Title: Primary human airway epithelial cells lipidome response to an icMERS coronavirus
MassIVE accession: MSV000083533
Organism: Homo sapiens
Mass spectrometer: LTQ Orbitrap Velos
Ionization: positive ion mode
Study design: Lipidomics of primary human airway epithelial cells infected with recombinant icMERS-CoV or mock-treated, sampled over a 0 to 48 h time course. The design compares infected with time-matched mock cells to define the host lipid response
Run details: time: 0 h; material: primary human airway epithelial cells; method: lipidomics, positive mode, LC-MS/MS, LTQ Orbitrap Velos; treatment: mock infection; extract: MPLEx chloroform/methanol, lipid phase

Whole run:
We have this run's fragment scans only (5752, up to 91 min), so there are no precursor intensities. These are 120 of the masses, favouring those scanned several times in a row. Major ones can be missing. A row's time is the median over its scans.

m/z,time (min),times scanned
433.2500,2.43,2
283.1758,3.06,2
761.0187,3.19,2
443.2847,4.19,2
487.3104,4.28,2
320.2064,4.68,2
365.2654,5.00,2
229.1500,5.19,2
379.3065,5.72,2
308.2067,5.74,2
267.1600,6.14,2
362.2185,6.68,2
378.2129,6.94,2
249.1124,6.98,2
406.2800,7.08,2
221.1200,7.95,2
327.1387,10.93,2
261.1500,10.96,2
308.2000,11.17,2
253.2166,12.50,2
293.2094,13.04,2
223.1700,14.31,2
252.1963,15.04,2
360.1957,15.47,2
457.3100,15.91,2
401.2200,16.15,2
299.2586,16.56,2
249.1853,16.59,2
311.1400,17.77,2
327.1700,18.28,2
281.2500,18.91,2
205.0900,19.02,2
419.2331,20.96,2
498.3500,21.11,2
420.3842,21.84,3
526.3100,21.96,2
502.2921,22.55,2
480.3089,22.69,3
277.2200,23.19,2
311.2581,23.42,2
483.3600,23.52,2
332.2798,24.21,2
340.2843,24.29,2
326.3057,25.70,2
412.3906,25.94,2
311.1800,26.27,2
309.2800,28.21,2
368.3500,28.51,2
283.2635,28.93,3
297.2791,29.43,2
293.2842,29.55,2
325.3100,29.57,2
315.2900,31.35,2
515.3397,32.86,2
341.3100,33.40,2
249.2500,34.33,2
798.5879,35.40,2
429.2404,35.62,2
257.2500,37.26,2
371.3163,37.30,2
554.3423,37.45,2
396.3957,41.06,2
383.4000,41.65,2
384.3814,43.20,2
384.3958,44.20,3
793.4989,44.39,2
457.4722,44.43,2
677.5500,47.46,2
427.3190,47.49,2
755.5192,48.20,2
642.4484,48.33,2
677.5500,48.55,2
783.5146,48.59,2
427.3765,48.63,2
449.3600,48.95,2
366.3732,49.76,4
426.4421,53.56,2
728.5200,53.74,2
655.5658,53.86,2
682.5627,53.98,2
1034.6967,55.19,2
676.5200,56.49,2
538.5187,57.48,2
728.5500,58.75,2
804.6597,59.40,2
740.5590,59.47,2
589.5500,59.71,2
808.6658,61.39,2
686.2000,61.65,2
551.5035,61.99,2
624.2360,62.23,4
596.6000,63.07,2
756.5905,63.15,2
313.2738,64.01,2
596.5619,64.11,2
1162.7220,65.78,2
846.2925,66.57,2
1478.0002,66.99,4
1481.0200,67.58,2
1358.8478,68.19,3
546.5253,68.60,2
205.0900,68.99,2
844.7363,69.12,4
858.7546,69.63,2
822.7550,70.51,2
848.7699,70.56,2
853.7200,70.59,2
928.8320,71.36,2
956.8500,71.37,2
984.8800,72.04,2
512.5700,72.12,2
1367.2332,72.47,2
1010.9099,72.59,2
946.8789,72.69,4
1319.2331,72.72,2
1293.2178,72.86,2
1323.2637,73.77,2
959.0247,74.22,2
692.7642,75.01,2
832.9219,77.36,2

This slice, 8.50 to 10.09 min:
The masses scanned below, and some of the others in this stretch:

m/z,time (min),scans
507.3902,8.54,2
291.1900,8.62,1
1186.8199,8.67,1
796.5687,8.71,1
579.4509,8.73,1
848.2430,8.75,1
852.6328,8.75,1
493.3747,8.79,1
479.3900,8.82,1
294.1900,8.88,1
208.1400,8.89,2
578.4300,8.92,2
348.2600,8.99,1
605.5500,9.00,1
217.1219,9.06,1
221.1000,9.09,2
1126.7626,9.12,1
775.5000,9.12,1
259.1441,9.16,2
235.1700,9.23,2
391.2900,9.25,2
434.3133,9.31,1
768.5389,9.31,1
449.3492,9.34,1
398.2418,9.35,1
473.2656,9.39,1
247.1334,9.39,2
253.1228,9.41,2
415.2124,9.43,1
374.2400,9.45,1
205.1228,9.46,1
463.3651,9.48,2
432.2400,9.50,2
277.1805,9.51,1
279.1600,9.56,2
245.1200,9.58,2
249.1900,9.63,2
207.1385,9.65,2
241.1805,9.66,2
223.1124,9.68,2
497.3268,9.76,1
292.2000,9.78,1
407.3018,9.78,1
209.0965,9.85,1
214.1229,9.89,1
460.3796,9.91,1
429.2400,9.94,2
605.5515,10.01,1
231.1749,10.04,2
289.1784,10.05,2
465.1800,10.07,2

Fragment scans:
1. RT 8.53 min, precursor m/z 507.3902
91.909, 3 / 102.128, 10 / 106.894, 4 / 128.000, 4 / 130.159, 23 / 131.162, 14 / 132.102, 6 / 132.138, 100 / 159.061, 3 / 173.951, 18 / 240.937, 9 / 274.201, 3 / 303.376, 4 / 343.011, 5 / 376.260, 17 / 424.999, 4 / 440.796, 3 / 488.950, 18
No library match. Formula: undetermined. Low-mass fragments fit 132.138 C7H18NO+, 132.102 C6H14NO2+, 130.159 C8H20N+, 102.128 C6H16N+.

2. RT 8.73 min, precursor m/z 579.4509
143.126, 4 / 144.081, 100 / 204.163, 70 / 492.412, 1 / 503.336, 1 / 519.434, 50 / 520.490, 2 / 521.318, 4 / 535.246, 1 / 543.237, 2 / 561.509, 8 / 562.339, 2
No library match. Ranked ion formulas (unconfirmed): C37H59N2O3+ 0.17. Low-mass fragments fit 144.081 C10H10N+.

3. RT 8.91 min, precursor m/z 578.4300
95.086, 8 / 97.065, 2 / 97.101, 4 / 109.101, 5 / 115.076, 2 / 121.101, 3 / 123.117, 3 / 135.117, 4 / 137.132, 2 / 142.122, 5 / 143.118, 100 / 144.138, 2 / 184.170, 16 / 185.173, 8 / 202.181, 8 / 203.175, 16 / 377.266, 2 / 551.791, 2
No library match. Formula: undetermined. Low-mass fragments fit 109.101 C8H13+, 95.086 C7H11+.

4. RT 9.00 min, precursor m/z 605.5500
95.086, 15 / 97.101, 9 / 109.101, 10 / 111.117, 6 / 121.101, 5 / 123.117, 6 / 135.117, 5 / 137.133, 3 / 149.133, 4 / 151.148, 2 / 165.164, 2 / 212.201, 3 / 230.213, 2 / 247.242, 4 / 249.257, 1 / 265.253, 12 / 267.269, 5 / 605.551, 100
Composition C39H73O4+; not identified further. (p = 1.00).
Annotated peaks: 95.086: C7H11+ | 97.101: C7H13+ | 109.101: C8H13+ | 111.117: C8H15+ | 121.101: C9H13+ | 123.117: C9H15+ | 135.117: C10H15+ | 137.133: C10H17+ | 149.133: C11H17+ | 151.148: C11H19+ | 165.164: C12H21+ | 247.242: C18H31+ | 249.257: C18H33+ | 265.253: C18H33O+ | 267.269: C18H35O+ | 605.551: C39H73O4+ precursor

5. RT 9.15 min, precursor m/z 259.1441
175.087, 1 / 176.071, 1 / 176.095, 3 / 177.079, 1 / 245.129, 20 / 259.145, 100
Composition C15H19N2O2+; not identified further. (p = 0.99).
Annotated peaks: 175.087: C10H11N2O+ loss of C5H8O | 176.071: C10H10NO2+ loss of C5H9N | 176.095: C10H12N2O+• | 245.129: C14H17N2O2+ loss of CH2 | 259.145: C15H19N2O2+ precursor

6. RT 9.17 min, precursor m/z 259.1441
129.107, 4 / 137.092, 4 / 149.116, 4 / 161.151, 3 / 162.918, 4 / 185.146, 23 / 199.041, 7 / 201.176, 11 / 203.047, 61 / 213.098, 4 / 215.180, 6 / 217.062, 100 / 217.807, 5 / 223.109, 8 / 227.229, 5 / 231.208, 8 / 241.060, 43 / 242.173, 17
Composition C15H19N2O2+; not identified further. A better scan would help confirm this. Much of the strong signal is not assigned to this ion.

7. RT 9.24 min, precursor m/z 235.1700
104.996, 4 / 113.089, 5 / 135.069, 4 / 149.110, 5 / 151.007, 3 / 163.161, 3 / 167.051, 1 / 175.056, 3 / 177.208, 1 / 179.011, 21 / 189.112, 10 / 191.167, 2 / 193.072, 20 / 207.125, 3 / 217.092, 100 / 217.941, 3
Composition C15H23O2+; not identified further. A better scan would help confirm this. Much of the strong signal is not assigned to this ion.

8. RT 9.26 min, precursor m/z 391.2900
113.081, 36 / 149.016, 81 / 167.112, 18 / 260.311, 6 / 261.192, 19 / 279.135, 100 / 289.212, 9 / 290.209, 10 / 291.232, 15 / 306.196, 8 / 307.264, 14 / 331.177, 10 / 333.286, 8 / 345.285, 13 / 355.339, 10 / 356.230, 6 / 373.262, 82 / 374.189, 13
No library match. Formula: undetermined. Losses from the precursor: CH2O2 to 345.285. Low-mass fragments fit 113.081 C4H9N4+.

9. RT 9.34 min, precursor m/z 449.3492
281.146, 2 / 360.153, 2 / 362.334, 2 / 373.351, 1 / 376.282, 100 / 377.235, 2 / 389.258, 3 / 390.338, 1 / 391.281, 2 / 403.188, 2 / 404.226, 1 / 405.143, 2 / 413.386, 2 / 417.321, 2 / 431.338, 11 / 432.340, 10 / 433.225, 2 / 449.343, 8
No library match. Ranked ion formulas (unconfirmed): C24H49O7+ 0.44. Losses from the precursor: H2O to 431.338.

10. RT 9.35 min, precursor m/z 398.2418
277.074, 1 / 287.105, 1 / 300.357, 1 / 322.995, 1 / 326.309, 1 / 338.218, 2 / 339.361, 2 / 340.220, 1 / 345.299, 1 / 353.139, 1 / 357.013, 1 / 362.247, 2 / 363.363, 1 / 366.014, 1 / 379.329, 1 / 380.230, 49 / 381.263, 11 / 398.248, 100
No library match. Formula: undetermined. Losses from the precursor: H2O to 380.230.

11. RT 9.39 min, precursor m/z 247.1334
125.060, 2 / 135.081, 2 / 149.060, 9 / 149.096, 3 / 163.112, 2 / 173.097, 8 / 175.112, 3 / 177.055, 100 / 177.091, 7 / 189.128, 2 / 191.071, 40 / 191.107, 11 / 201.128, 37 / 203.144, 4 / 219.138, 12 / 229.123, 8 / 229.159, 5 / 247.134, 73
Composition C15H19O3+; not identified further. (p = 1.00).
Annotated peaks: 149.060: C9H9O2+ loss of C6H10O | 173.097: C12H13O+ loss of C3H6O2 | 177.055: C10H9O3+ loss of C5H10 | 177.091: C11H13O2+ loss of C4H6O | 191.071: C11H11O3+ loss of C4H8 | 191.107: C12H15O2+ loss of C3H4O | 201.128: C14H17O+ loss of CH2O2 | 219.138: C14H19O2+ loss of CO | 229.123: C15H17O2+ loss of H2O | 247.134: C15H19O3+ precursor

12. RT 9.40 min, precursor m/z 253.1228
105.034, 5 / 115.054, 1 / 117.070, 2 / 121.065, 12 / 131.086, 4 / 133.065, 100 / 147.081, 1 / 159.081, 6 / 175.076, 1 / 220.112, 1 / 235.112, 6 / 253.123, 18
Ion C17H17O2+, likely [M+H]+ of C17H16O2; structure open. (p = 0.91).
Annotated peaks: 105.034: C7H5O+ loss of C10H12O | 121.065: C8H9O+ loss of C9H8O | 133.065: C9H9O+ loss of C8H8O | 159.081: C11H11O+ loss of C6H6O | 235.112: C17H15O+ loss of H2O | 253.123: C17H17O2+ precursor

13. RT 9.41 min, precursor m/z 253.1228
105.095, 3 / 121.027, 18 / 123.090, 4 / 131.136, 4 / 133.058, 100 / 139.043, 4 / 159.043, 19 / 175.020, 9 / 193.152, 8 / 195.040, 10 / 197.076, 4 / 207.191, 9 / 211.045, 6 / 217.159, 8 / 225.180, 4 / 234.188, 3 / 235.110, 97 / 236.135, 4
Composition C17H17O2+; not identified further. A better scan would help confirm this.

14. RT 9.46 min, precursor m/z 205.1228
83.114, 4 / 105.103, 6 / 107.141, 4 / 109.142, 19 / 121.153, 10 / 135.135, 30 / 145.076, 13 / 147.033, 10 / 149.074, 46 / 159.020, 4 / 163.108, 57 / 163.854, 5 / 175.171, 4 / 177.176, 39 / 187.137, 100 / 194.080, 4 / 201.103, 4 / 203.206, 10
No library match. Formula: undetermined. Low-mass fragments fit 145.076 C9H9N2+.

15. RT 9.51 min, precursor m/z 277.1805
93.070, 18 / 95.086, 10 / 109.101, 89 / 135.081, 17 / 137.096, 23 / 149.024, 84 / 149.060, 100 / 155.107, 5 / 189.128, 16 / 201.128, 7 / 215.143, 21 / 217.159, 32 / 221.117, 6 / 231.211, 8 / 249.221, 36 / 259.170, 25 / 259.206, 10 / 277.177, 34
Composition C17H25O3+; not identified further. (p = 1.00).
Annotated peaks: 93.070: C7H9+ loss of C10H16O3 | 95.086: C7H11+ loss of C10H14O3 | 109.101: C8H13+ loss of C9H12O3 | 135.081: C9H11O+ loss of C8H14O2 | 137.096: C9H13O+ loss of C8H12O2 | 149.024: C8H5O3+ loss of C9H20 | 149.060: C9H9O2+ loss of C8H16O | 155.107: C9H15O2+ loss of C8H10O | 189.128: C13H17O+ loss of C4H8O2 | 201.128: C14H17O+ loss of C3H8O2 | 215.143: C15H19O+ loss of C2H6O2 | 217.159: C15H21O+ loss of C2H4O2 | 221.117: C13H17O3+ loss of C4H8 | 259.170: C17H23O2+ loss of H2O | 277.177: C17H25O3+ precursor

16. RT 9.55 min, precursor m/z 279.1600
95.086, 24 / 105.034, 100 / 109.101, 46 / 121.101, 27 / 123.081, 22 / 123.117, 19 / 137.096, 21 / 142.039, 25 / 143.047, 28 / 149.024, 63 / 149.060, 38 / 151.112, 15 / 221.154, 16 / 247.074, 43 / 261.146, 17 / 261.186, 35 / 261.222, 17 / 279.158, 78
Tentative composition C16H23O4+. (p = 0.52).
Annotated peaks: 95.086: C7H11+ loss of C9H12O4 | 105.034: C7H5O+ loss of C9H18O3 | 109.101: C8H13+ loss of C8H10O4 | 121.101: C9H13+ loss of C7H10O4 | 123.081: C8H11O+ loss of C8H12O3 | 123.117: C9H15+ loss of C7H8O4 | 137.096: C9H13O+ loss of C7H10O3 | 149.024: C8H5O3+ loss of C8H18O | 149.060: C9H9O2+ loss of C7H14O2 | 151.112: C10H15O+ loss of C6H8O3 | 221.154: C14H21O2+ loss of C2H2O2 | 279.158: C16H23O4+ precursor

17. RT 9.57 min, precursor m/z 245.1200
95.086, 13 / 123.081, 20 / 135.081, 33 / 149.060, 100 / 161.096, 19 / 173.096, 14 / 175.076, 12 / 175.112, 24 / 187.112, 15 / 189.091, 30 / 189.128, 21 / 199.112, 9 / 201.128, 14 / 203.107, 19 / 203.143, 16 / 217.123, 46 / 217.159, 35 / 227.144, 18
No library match. Formula: undetermined. Low-mass fragments fit 95.086 C7H11+.

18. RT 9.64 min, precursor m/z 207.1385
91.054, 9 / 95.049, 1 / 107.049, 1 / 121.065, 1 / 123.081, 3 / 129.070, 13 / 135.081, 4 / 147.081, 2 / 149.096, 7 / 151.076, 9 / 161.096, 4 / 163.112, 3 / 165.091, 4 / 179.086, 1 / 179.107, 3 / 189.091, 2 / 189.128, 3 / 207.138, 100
Ion C13H19O2+; neutral C13H18O2, RDBE 5; structure open.
Annotated peaks: 91.054: C7H7+ loss of C6H12O2 | 95.049: C6H7O+ loss of C7H12O | 107.049: C7H7O+ loss of C6H12O | 121.065: C8H9O+ loss of C5H10O | 123.081: C8H11O+ loss of C5H8O | 129.070: C10H9+ | 135.081: C9H11O+ loss of C4H8O | 147.081: C10H11O+ loss of C3H8O | 149.096: C10H13O+ loss of C3H6O | 151.076: C9H11O2+ loss of C4H8 | 161.096: C11H13O+ loss of C2H6O | 163.112: C11H15O+ loss of C2H4O | 165.091: C10H13O2+ loss of C3H6 | 179.107: C11H15O2+ loss of C2H4 | 189.128: C13H17O+ loss of H2O | 207.138: C13H19O2+ precursor

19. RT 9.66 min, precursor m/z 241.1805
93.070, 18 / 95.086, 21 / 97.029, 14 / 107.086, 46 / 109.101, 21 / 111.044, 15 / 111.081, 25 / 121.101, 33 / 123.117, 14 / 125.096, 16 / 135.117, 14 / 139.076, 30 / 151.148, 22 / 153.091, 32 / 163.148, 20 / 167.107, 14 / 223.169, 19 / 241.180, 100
Composition C14H25O3+; not identified further. (p = 1.00).
Annotated peaks: 93.070: C7H9+ loss of C7H16O3 | 95.086: C7H11+ loss of C7H14O3 | 97.029: C5H5O2+ loss of C9H20O | 107.086: C8H11+ loss of C6H14O3 | 109.101: C8H13+ loss of C6H12O3 | 111.044: C6H7O2+ loss of C8H18O | 111.081: C7H11O+ loss of C7H14O2 | 121.101: C9H13+ loss of C5H12O3 | 123.117: C9H15+ loss of C5H10O3 | 125.096: C8H13O+ loss of C6H12O2 | 135.117: C10H15+ loss of C4H10O3 | 139.076: C8H11O2+ loss of C6H14O | 151.148: C11H19+ loss of C3H6O3 | 153.091: C9H13O2+ loss of C5H12O | 163.148: C12H19+ loss of C2H6O3 | 167.107: C10H15O2+ loss of C4H10O | 223.169: C14H23O2+ loss of H2O | 241.180: C14H25O3+ precursor

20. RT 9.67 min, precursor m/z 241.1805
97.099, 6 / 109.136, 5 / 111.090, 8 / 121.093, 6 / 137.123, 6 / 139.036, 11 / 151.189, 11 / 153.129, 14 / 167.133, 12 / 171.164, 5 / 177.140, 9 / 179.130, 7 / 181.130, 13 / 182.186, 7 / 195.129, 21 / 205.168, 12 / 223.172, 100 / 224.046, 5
Composition C14H25O3+; not identified further. A better scan would help confirm this.

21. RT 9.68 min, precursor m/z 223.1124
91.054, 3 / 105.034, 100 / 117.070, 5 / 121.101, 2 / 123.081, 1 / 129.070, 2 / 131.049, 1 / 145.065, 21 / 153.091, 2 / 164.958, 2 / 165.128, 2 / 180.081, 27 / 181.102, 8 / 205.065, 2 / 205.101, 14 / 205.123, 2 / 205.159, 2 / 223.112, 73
Composition C16H15O+; not identified further. (p = 1.00).
Annotated peaks: 105.034: C7H5O+ loss of C9H10 | 117.070: C9H9+ loss of C7H6O | 145.065: C10H9O+ loss of C6H6 | 181.102: C14H13+ loss of C2H2O | 205.101: C16H13+ loss of H2O | 223.112: C16H15O+ precursor

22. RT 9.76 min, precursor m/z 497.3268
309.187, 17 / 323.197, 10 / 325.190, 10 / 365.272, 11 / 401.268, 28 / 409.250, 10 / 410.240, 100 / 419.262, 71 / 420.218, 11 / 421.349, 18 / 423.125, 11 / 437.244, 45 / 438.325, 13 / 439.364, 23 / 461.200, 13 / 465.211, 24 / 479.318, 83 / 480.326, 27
Tentative composition C31H45O5+. This spectrum alone may not be enough to confirm it.

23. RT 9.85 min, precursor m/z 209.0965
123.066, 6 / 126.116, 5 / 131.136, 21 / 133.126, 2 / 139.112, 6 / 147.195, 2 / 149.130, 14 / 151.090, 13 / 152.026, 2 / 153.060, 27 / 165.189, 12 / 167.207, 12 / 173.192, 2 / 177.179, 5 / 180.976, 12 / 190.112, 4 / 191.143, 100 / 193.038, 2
Composition C15H13O+; not identified further. A better scan would help confirm this. Much of the strong signal is not assigned to this ion.

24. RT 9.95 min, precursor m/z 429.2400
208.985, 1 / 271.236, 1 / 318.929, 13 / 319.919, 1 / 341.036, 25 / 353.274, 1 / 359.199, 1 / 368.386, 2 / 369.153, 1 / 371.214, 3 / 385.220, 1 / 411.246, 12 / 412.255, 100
Likely siloxane background ion. A better scan would help confirm this. (p = 0.93)

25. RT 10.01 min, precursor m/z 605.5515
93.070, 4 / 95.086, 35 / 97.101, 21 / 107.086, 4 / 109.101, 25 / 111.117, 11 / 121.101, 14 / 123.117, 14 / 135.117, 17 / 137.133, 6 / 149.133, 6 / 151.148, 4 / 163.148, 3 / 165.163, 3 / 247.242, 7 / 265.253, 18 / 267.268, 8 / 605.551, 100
Ion C39H73O4+, likely [M+H-H2O]+ of C39H74O5; structure open. (p = 0.95).
Annotated peaks: 93.070: C7H9+ | 95.086: C7H11+ | 97.101: C7H13+ | 107.086: C8H11+ | 109.101: C8H13+ | 111.117: C8H15+ | 121.101: C9H13+ | 123.117: C9H15+ | 135.117: C10H15+ | 137.133: C10H17+ | 149.133: C11H17+ | 151.148: C11H19+ | 163.148: C12H19+ | 165.163: C12H21+ | 247.242: C18H31+ | 265.253: C18H33O+ | 267.268: C18H35O+ | 605.551: C39H73O4+ precursor

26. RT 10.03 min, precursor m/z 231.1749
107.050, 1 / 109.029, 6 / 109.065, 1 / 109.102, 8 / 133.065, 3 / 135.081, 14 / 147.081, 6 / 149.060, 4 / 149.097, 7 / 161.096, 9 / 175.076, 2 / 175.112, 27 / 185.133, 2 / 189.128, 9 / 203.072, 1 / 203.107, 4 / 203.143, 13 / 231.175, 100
Composition C16H23O+; not identified further. (p = 0.99).
Annotated peaks: 107.050: C7H7O+ loss of C9H16 | 109.065: C7H9O+ loss of C9H14 | 109.102: C8H13+ loss of C8H10O | 133.065: C9H9O+ loss of C7H14 | 135.081: C9H11O+ loss of C7H12 | 147.081: C10H11O+ loss of C6H12 | 149.097: C10H13O+ loss of C6H10 | 161.096: C11H13O+ loss of C5H10 | 175.112: C12H15O+ loss of C4H8 | 185.133: C14H17+ loss of C2H6O | 189.128: C13H17O+ loss of C3H6 | 203.143: C14H19O+ loss of C2H4 | 231.175: C16H23O+ precursor

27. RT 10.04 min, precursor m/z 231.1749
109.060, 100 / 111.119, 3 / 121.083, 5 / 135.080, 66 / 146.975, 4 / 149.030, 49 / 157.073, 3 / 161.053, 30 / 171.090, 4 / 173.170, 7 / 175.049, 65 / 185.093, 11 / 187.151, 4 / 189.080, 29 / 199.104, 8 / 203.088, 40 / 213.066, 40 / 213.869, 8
Composition C16H23O+; not identified further. A better scan would help confirm this. Much of the strong signal is not assigned to this ion.

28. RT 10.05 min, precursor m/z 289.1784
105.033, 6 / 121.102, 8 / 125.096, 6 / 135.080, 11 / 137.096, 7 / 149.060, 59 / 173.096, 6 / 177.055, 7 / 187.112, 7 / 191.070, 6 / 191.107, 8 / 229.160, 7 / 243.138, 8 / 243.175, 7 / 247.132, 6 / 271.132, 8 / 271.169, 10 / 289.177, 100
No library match. Ranked ion formulas (unconfirmed): C18H25O3+ 0.85. Assuming C18H25O3+: fragment formulas: 271.169 C18H23O2+, 247.132 C15H19O3+, 243.175 C17H23O+, 243.138 C16H19O2+, 229.160 C16H21O+, 191.107 C12H15O2+, 191.070 C11H11O3+, 187.112 C13H15O+, 177.055 C10H9O3+, 173.096 C12H13O+, 149.060 C9H9O2+, 137.096 C9H13O+, 135.080 C9H11O+, 125.096 C8H13O+, 121.102 C9H13+, 105.033 C7H5O+. Losses from the precursor: H2O to 271.169, C3H6 to 247.132.

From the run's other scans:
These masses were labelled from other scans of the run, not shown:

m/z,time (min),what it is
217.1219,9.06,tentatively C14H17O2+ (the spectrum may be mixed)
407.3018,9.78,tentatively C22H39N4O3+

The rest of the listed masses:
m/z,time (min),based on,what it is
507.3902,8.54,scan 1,not assigned
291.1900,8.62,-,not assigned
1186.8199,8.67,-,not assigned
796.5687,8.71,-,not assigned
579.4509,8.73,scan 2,not assigned
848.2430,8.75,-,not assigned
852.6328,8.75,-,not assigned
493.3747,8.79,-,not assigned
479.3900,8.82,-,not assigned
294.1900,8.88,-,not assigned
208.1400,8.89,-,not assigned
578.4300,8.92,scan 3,not assigned
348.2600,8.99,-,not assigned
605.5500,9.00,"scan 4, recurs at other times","C39H73O4+ (perhaps background, or a peak's tail)"
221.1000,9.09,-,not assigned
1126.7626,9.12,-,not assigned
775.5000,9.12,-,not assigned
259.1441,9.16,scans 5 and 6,C15H19N2O2+
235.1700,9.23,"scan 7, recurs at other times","probably C15H23O2+ (the spectrum may be mixed) (perhaps background, or a peak's tail)"
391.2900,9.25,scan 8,not assigned
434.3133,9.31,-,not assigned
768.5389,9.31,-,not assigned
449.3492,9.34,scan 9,not assigned
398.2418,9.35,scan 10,not assigned
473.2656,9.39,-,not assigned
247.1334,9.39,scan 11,C15H19O3+
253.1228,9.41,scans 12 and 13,probably C17H16O2 [M+H]+
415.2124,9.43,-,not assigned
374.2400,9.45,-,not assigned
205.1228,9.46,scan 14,not assigned
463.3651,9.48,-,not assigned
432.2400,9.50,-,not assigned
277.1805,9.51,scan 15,C17H25O3+
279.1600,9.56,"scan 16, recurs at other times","tentatively C16H23O4+ (perhaps background, or a peak's tail)"
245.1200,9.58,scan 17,not assigned
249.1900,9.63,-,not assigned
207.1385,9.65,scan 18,C13H19O2+
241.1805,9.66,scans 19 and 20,C14H25O3+
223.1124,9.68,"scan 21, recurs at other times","C16H15O+ (perhaps background, or a peak's tail)"
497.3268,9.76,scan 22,tentatively C31H45O5+
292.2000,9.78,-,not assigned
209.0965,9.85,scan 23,probably C15H13O+ (the spectrum may be mixed)
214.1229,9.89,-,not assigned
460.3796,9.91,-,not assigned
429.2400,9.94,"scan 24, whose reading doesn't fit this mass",not assigned
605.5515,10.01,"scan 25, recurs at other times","probably C39H74O5 [M+H-H2O]+ (perhaps background, or a peak's tail)"
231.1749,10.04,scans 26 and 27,C16H23O+
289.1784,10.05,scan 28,not assigned
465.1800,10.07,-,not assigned